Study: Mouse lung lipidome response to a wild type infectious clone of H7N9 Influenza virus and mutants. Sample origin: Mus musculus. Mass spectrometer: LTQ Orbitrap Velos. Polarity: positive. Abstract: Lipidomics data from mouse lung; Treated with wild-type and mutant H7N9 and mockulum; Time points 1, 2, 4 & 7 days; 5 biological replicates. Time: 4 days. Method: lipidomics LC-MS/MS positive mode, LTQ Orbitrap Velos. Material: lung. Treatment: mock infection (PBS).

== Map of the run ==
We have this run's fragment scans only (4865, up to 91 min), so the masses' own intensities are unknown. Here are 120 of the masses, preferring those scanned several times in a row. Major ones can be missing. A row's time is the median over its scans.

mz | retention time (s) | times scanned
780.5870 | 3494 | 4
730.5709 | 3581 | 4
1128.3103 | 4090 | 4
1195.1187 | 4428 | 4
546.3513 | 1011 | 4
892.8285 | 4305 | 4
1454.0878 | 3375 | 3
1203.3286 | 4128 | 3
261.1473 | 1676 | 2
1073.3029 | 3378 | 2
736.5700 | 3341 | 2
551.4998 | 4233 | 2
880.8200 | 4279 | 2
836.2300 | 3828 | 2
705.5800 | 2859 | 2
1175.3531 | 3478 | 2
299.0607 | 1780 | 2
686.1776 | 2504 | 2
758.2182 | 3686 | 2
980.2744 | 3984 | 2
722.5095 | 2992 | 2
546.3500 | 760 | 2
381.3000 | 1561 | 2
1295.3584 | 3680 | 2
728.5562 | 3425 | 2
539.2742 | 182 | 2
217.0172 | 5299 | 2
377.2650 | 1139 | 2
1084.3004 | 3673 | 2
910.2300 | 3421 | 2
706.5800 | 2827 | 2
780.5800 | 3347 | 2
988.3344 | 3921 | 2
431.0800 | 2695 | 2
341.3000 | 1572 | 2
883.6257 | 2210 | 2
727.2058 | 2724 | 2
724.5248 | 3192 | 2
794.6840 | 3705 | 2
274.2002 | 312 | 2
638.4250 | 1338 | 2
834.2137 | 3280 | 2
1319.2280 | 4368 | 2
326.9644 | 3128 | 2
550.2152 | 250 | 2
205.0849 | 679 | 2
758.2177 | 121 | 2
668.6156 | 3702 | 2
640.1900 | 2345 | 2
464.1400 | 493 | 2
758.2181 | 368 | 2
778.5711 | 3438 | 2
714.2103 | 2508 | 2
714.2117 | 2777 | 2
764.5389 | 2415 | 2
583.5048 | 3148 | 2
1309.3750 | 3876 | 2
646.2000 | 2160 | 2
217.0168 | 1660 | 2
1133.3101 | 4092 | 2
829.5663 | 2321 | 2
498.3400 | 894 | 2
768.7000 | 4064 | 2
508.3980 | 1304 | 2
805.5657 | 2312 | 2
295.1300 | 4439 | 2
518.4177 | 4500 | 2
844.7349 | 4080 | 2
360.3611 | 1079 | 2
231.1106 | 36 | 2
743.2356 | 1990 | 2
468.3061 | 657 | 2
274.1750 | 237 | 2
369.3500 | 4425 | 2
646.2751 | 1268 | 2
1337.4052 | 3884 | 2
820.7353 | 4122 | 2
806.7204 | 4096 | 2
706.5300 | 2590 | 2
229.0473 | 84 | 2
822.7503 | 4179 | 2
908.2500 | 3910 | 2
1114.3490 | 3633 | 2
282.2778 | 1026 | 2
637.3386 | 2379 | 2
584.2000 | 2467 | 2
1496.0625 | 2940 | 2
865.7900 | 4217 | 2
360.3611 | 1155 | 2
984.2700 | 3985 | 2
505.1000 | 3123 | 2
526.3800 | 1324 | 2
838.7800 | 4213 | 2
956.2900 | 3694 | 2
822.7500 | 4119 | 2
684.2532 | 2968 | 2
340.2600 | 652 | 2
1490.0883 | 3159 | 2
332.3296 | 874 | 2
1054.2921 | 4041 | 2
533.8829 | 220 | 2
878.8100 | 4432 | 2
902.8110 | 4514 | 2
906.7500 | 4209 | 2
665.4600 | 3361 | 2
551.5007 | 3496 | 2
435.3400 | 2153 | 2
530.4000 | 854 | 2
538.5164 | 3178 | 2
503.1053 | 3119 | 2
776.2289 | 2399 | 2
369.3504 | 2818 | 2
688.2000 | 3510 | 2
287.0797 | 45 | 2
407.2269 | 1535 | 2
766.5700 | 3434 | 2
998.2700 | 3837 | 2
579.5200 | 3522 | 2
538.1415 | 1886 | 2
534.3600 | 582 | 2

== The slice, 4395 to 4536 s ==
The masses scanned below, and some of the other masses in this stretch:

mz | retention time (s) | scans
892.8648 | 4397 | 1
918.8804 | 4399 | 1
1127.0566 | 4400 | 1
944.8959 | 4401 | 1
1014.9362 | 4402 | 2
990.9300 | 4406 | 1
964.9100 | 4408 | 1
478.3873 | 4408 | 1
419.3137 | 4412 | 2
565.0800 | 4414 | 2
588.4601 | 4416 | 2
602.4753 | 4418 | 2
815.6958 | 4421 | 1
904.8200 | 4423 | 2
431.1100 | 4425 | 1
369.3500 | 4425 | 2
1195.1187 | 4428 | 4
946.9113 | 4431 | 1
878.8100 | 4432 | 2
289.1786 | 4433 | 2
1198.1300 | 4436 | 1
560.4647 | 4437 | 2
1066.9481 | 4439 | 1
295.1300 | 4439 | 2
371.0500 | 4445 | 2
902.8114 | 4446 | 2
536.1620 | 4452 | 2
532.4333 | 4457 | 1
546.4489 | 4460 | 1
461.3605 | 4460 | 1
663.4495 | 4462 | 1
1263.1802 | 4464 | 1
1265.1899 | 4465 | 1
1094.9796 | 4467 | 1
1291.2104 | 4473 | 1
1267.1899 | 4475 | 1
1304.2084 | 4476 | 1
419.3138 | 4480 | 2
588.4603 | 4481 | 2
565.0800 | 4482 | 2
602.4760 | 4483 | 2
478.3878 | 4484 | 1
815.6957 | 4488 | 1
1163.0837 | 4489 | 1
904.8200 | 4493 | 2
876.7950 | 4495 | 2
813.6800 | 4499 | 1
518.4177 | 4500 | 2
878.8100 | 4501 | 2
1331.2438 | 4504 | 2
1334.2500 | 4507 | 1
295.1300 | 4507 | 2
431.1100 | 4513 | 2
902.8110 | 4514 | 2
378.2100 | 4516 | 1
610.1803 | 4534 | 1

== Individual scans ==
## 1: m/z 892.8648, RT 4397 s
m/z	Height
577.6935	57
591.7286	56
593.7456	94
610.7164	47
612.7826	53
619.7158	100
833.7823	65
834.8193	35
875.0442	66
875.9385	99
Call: Best ion formula, uncertain: C57H114NO5+. A better scan would help confirm this.

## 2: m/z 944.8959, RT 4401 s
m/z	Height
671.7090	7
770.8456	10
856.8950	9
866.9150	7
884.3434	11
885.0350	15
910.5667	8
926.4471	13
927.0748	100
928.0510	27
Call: Best ion formula, uncertain: C61H118NO5+. A better scan would help confirm this.

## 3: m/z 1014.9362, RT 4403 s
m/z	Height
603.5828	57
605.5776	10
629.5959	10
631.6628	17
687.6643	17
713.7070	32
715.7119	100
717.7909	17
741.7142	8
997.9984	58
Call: Best ion formula, uncertain: C65H124NO6+.

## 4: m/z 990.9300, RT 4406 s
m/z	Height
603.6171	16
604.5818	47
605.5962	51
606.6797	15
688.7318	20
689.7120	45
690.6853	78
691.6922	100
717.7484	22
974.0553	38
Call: Best ion formula, uncertain: C63H122NO6+. What was isolated is the M+2 isotope of that ion. (p = 0.70)

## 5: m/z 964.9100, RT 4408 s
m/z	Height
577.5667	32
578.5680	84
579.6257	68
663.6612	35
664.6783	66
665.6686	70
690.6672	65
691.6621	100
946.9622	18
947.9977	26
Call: Best ion formula, uncertain: C61H120NO6+. What was isolated is the M+2 isotope of that ion.

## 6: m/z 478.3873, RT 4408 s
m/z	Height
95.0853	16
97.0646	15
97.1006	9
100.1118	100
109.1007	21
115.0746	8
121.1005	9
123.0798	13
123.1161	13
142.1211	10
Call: Tentative formulas, best first: C29H52NO4+, score 0.81. Top candidate: [M+H]+ of C29H51NO4. Under C29H52NO4+: assigned product ions: 123.1161 C9H15+, 123.0798 C8H11O+, 121.1005 C9H13+, 115.0746 C6H11O2+, 109.1007 C8H13+, 100.1118 C6H14N+, 97.1006 C7H13+, 97.0646 C6H9O+, 95.0853 C7H11+.

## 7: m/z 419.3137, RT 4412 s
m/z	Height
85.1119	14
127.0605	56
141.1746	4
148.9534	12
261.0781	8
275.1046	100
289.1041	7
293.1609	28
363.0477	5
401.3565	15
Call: Ion formula C26H43O4+; adduct and structure open. A better scan would help confirm this. Some main peaks are unassigned, so the spectrum may be mixed.

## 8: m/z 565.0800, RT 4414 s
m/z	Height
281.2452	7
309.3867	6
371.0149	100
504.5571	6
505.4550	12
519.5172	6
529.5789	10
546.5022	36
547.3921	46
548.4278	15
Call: Tentatively dTDP-D-glucose, Cc1cn(C2CC(O)C(COP(=O)(O)OP(=O)(O)OC3OC(CO)C(O)C(O)C3O)O2)c(=O)[nH]c1=O or a related isomer (C16H26N2O16P2, [M+H]+).

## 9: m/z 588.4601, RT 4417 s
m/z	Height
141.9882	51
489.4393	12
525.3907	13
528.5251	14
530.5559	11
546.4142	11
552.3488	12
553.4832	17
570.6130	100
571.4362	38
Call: Best ion formula, uncertain: C36H62NO5+. A better scan would help confirm this.

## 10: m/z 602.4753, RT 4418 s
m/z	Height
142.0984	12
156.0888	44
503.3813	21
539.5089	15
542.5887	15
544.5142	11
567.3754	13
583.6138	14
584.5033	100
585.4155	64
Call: Best ion formula, uncertain: C37H64NO5+. A better scan would help confirm this.

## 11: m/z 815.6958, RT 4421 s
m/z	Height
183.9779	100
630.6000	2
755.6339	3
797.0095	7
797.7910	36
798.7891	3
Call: Best ion formula, uncertain: C47H96N2O6P+.

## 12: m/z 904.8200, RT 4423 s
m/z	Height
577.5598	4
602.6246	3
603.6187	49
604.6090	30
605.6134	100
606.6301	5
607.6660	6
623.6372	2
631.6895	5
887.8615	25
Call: Best ion formula, uncertain: C57H108NO6+. What was isolated is the M+2 isotope of that ion.

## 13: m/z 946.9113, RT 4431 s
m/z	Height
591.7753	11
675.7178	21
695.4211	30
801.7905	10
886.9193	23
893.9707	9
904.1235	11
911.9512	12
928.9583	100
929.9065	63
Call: Best ion formula, uncertain: C61H120NO5+.

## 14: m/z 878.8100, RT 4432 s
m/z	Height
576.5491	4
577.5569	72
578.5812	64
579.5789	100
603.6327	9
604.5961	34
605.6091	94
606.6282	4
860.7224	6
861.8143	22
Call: Best ion formula, uncertain: C55H108NO6+. A better scan would help confirm this.

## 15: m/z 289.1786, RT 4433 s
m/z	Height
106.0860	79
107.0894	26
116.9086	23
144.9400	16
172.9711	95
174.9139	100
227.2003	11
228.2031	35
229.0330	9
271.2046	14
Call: Not annotated.

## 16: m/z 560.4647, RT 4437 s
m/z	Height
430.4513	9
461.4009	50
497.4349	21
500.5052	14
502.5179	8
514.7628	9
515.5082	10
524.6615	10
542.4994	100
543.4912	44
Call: Ion formula C35H62NO4+; adduct and structure open. A better scan would help confirm this.

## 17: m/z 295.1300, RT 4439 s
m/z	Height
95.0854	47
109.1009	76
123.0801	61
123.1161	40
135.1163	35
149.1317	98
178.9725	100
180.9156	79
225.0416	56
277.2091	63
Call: Low-mass fragments fit 149.1317 C11H17+, 135.1163 C10H15+, 123.1161 C9H15+, 123.0801 C8H11O+, 109.1009 C8H13+, 95.0854 C7H11+.

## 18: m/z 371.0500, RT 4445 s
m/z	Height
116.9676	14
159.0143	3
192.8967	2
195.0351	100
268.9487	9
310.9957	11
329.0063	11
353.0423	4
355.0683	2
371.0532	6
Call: Tentative formulas, best first: C15H16FN2O4S2+, score 0.33.

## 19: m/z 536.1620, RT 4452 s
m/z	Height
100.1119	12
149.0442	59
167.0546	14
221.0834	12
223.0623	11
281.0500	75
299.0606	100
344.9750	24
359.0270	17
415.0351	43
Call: Low-mass fragments fit 149.0442 C5H9O5+, 100.1119 C6H14N+.

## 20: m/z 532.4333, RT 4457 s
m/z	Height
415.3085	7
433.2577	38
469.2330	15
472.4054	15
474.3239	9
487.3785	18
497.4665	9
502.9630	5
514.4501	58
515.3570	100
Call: Best ion formula, uncertain: C33H58NO4+. A better scan would help confirm this. Some main peaks are unassigned, so the spectrum may be mixed.

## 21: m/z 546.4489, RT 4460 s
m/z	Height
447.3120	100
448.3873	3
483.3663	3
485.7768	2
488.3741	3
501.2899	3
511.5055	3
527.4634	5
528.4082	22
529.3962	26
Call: Best ion formula, uncertain: C34H60NO4+. A better scan would help confirm this. Some main peaks are unassigned, so the spectrum may be mixed.

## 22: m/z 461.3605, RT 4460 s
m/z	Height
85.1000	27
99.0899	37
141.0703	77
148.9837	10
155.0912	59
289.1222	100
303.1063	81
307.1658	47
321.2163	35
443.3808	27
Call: Ion formula C29H49O4+; adduct and structure open. A better scan would help confirm this. Some main peaks are unassigned, so the spectrum may be mixed.

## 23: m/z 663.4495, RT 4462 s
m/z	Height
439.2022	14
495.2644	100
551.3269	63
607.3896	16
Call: [M+H]+ of C42H63O4P, probably Tris(2,4-di-tert-butylphenyl)phosphate, CC(C)(C)c1ccc(OP(=O)(Oc2ccc(C(C)(C)C)cc2C(C)(C)C)Oc2ccc(C(C)(C)C)cc2C(C)(C)C)c(C(C)(C)C)c1. (p = 0.80). Likely class: Organic phosphoric acids and derivatives.
Peak formulas, by exact mass: 607.3896 = C38H56O4P+ loss of C4H8; 551.3269 = C34H48O4P+ loss of C8H16; 495.2644 = C30H40O4P+ loss of C12H24; 439.2022 = C26H32O4P+
Structure candidates for C42H63O4P [M+H]+, most likely first: Tris(2,4-di-tert-butylphenyl)phosphate, CC(C)(C)c1ccc(OP(=O)(Oc2ccc(C(C)(C)C)cc2C(C)(C)C)Oc2ccc(C(C)(C)C)cc2C(C)(C)C)c(C(C)(C)C)c1 0.80; tris(3,5-ditert-butylphenyl) phosphate, CC(C)(C)c1cc(OP(=O)(Oc2cc(C(C)(C)C)cc(C(C)(C)C)c2)Oc2cc(C(C)(C)C)cc(C(C)(C)C)c2)cc(C(C)(C)C)c1 0.04; not listed 0.16

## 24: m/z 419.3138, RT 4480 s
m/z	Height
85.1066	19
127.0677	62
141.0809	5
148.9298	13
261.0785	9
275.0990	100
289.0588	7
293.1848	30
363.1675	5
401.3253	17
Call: Ion formula C26H43O4+; adduct and structure open. A better scan would help confirm this. Some main peaks are unassigned, so the spectrum may be mixed.

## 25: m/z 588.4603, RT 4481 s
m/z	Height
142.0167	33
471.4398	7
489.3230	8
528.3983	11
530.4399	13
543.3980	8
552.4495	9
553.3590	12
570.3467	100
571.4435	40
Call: Best ion formula, uncertain: C36H62NO5+. A better scan would help confirm this. Some main peaks are unassigned, so the spectrum may be mixed.

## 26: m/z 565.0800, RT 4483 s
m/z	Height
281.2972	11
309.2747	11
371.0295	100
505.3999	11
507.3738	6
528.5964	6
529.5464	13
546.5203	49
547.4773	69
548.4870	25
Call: Best ion formula, uncertain: C16H27N2O16P2+. Some main peaks are unassigned, so the spectrum may be mixed.

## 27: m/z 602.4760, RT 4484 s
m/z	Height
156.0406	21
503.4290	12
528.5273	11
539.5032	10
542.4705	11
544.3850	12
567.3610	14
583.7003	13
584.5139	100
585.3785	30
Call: Best ion formula, uncertain: C37H64NO5+. A better scan would help confirm this.

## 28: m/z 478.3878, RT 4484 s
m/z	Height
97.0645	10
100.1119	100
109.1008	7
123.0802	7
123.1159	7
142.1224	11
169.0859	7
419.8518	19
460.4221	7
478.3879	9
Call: Precursor ion composition C29H52NO4+; no structure assigned.
Peak formulas, by exact mass: 478.3879 = C29H52NO4+ precursor; 169.0859 = C9H13O3+; 142.1224 = C8H16NO+; 123.1159 = C9H15+; 123.0802 = C8H11O+; 109.1008 = C8H13+; 100.1119 = C6H14N+; 97.0645 = C6H9O+

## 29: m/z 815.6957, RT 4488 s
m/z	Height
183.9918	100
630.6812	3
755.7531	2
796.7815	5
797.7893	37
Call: Tentatively the lipid SM 42:1;O2 (C47H95N2O6P, [M+H]+). (p = 0.57).
Peak formulas, by exact mass: 183.9918 = C7H5O4P+•

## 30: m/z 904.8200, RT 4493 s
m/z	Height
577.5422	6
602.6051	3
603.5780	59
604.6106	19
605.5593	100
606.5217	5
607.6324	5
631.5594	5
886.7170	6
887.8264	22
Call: Best ion formula, uncertain: C57H108NO6+. What was isolated is the M+2 isotope of that ion.

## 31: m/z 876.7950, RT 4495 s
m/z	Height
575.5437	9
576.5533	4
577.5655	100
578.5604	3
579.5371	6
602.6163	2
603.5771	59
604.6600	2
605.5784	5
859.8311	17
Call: Ion formula C55H106NO6+; adduct and structure open. A better scan would help confirm this.

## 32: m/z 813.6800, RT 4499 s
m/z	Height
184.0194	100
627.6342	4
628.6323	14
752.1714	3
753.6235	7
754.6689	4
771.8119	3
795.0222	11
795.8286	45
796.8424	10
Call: Best ion formula, uncertain: C47H94N2O6P+. A better scan would help confirm this.

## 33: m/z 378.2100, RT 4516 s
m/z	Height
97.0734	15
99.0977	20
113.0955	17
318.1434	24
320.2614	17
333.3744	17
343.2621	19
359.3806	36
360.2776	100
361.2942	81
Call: Low-mass fragments fit 113.0955 C7H13O+.

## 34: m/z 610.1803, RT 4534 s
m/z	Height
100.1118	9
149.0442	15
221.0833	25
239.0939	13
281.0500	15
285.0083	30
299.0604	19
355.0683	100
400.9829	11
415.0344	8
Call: Low-mass fragments fit 149.0442 C5H9O5+, 100.1118 C6H14N+.

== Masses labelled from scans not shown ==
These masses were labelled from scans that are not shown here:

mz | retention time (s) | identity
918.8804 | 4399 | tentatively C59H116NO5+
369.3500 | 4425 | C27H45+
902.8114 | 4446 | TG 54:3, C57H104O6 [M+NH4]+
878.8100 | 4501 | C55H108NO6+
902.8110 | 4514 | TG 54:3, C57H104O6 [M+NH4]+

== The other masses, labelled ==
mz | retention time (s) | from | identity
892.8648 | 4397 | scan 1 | tentatively C57H114NO5+
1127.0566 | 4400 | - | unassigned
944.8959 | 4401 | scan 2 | tentatively C61H118NO5+
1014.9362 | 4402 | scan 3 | tentatively C65H124NO6+
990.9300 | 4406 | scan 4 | perhaps an isotope peak of C63H122NO6+
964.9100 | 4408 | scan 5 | perhaps an isotope peak of C61H120NO6+
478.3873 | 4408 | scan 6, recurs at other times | unassigned (perhaps background, or a peak's tail)
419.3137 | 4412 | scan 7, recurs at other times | probably C26H43O4+ (the spectrum may be mixed) (perhaps background, or a peak's tail)
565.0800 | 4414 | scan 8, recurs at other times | tentatively dTDP-D-glucose or an isomer, C16H26N2O16P2 [M+H]+ (perhaps background, or a peak's tail)
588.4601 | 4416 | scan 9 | tentatively C36H62NO5+
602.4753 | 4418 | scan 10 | tentatively C37H64NO5+
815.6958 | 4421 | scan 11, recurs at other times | tentatively C47H96N2O6P+ (perhaps background, or a peak's tail)
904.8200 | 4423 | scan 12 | perhaps an isotope peak of C57H108NO6+
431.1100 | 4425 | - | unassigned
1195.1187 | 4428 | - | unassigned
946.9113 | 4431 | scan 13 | tentatively C61H120NO5+
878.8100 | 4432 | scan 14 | tentatively C55H108NO6+
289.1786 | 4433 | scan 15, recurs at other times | unassigned (perhaps background, or a peak's tail)
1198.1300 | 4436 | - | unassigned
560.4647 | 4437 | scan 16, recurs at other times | probably C35H62NO4+ (perhaps background, or a peak's tail)
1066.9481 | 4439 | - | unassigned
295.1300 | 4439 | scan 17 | unassigned
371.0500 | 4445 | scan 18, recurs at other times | unassigned (perhaps background, or a peak's tail)
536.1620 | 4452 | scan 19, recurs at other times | unassigned (perhaps background, or a peak's tail)
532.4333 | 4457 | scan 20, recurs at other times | tentatively C33H58NO4+ (the spectrum may be mixed) (perhaps background, or a peak's tail)
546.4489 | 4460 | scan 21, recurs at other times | tentatively C34H60NO4+ (the spectrum may be mixed) (perhaps background, or a peak's tail)
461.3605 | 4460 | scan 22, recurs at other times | probably C29H49O4+ (the spectrum may be mixed) (perhaps background, or a peak's tail)
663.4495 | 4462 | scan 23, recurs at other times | likely Tris(2,4-di-tert-butylphenyl)phosphate, C42H63O4P [M+H]+, usually a lab contaminant (perhaps background, or a peak's tail)
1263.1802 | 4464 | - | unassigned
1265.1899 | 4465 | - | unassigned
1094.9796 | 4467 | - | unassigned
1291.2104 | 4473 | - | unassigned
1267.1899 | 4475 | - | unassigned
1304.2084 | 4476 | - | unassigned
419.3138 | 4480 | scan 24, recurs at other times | probably C26H43O4+ (the spectrum may be mixed) (perhaps background, or a peak's tail)
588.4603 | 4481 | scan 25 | tentatively C36H62NO5+ (the spectrum may be mixed)
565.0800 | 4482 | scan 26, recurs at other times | tentatively C16H27N2O16P2+ (the spectrum may be mixed) (perhaps background, or a peak's tail)
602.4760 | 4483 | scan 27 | tentatively C37H64NO5+
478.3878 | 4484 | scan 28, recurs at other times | C29H52NO4+ (perhaps background, or a peak's tail)
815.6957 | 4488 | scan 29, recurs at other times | tentatively SM 42:1;O2, C47H95N2O6P [M+H]+ (perhaps background, or a peak's tail)
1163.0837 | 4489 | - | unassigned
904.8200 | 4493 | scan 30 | perhaps an isotope peak of C57H108NO6+
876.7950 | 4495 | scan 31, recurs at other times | probably C55H106NO6+ (perhaps background, or a peak's tail)
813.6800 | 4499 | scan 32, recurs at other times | tentatively C47H94N2O6P+ (perhaps background, or a peak's tail)
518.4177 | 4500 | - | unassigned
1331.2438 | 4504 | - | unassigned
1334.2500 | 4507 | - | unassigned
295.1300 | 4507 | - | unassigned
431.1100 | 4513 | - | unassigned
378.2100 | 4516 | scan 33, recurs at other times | unassigned (perhaps background, or a peak's tail)
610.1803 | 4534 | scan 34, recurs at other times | unassigned (perhaps background, or a peak's tail)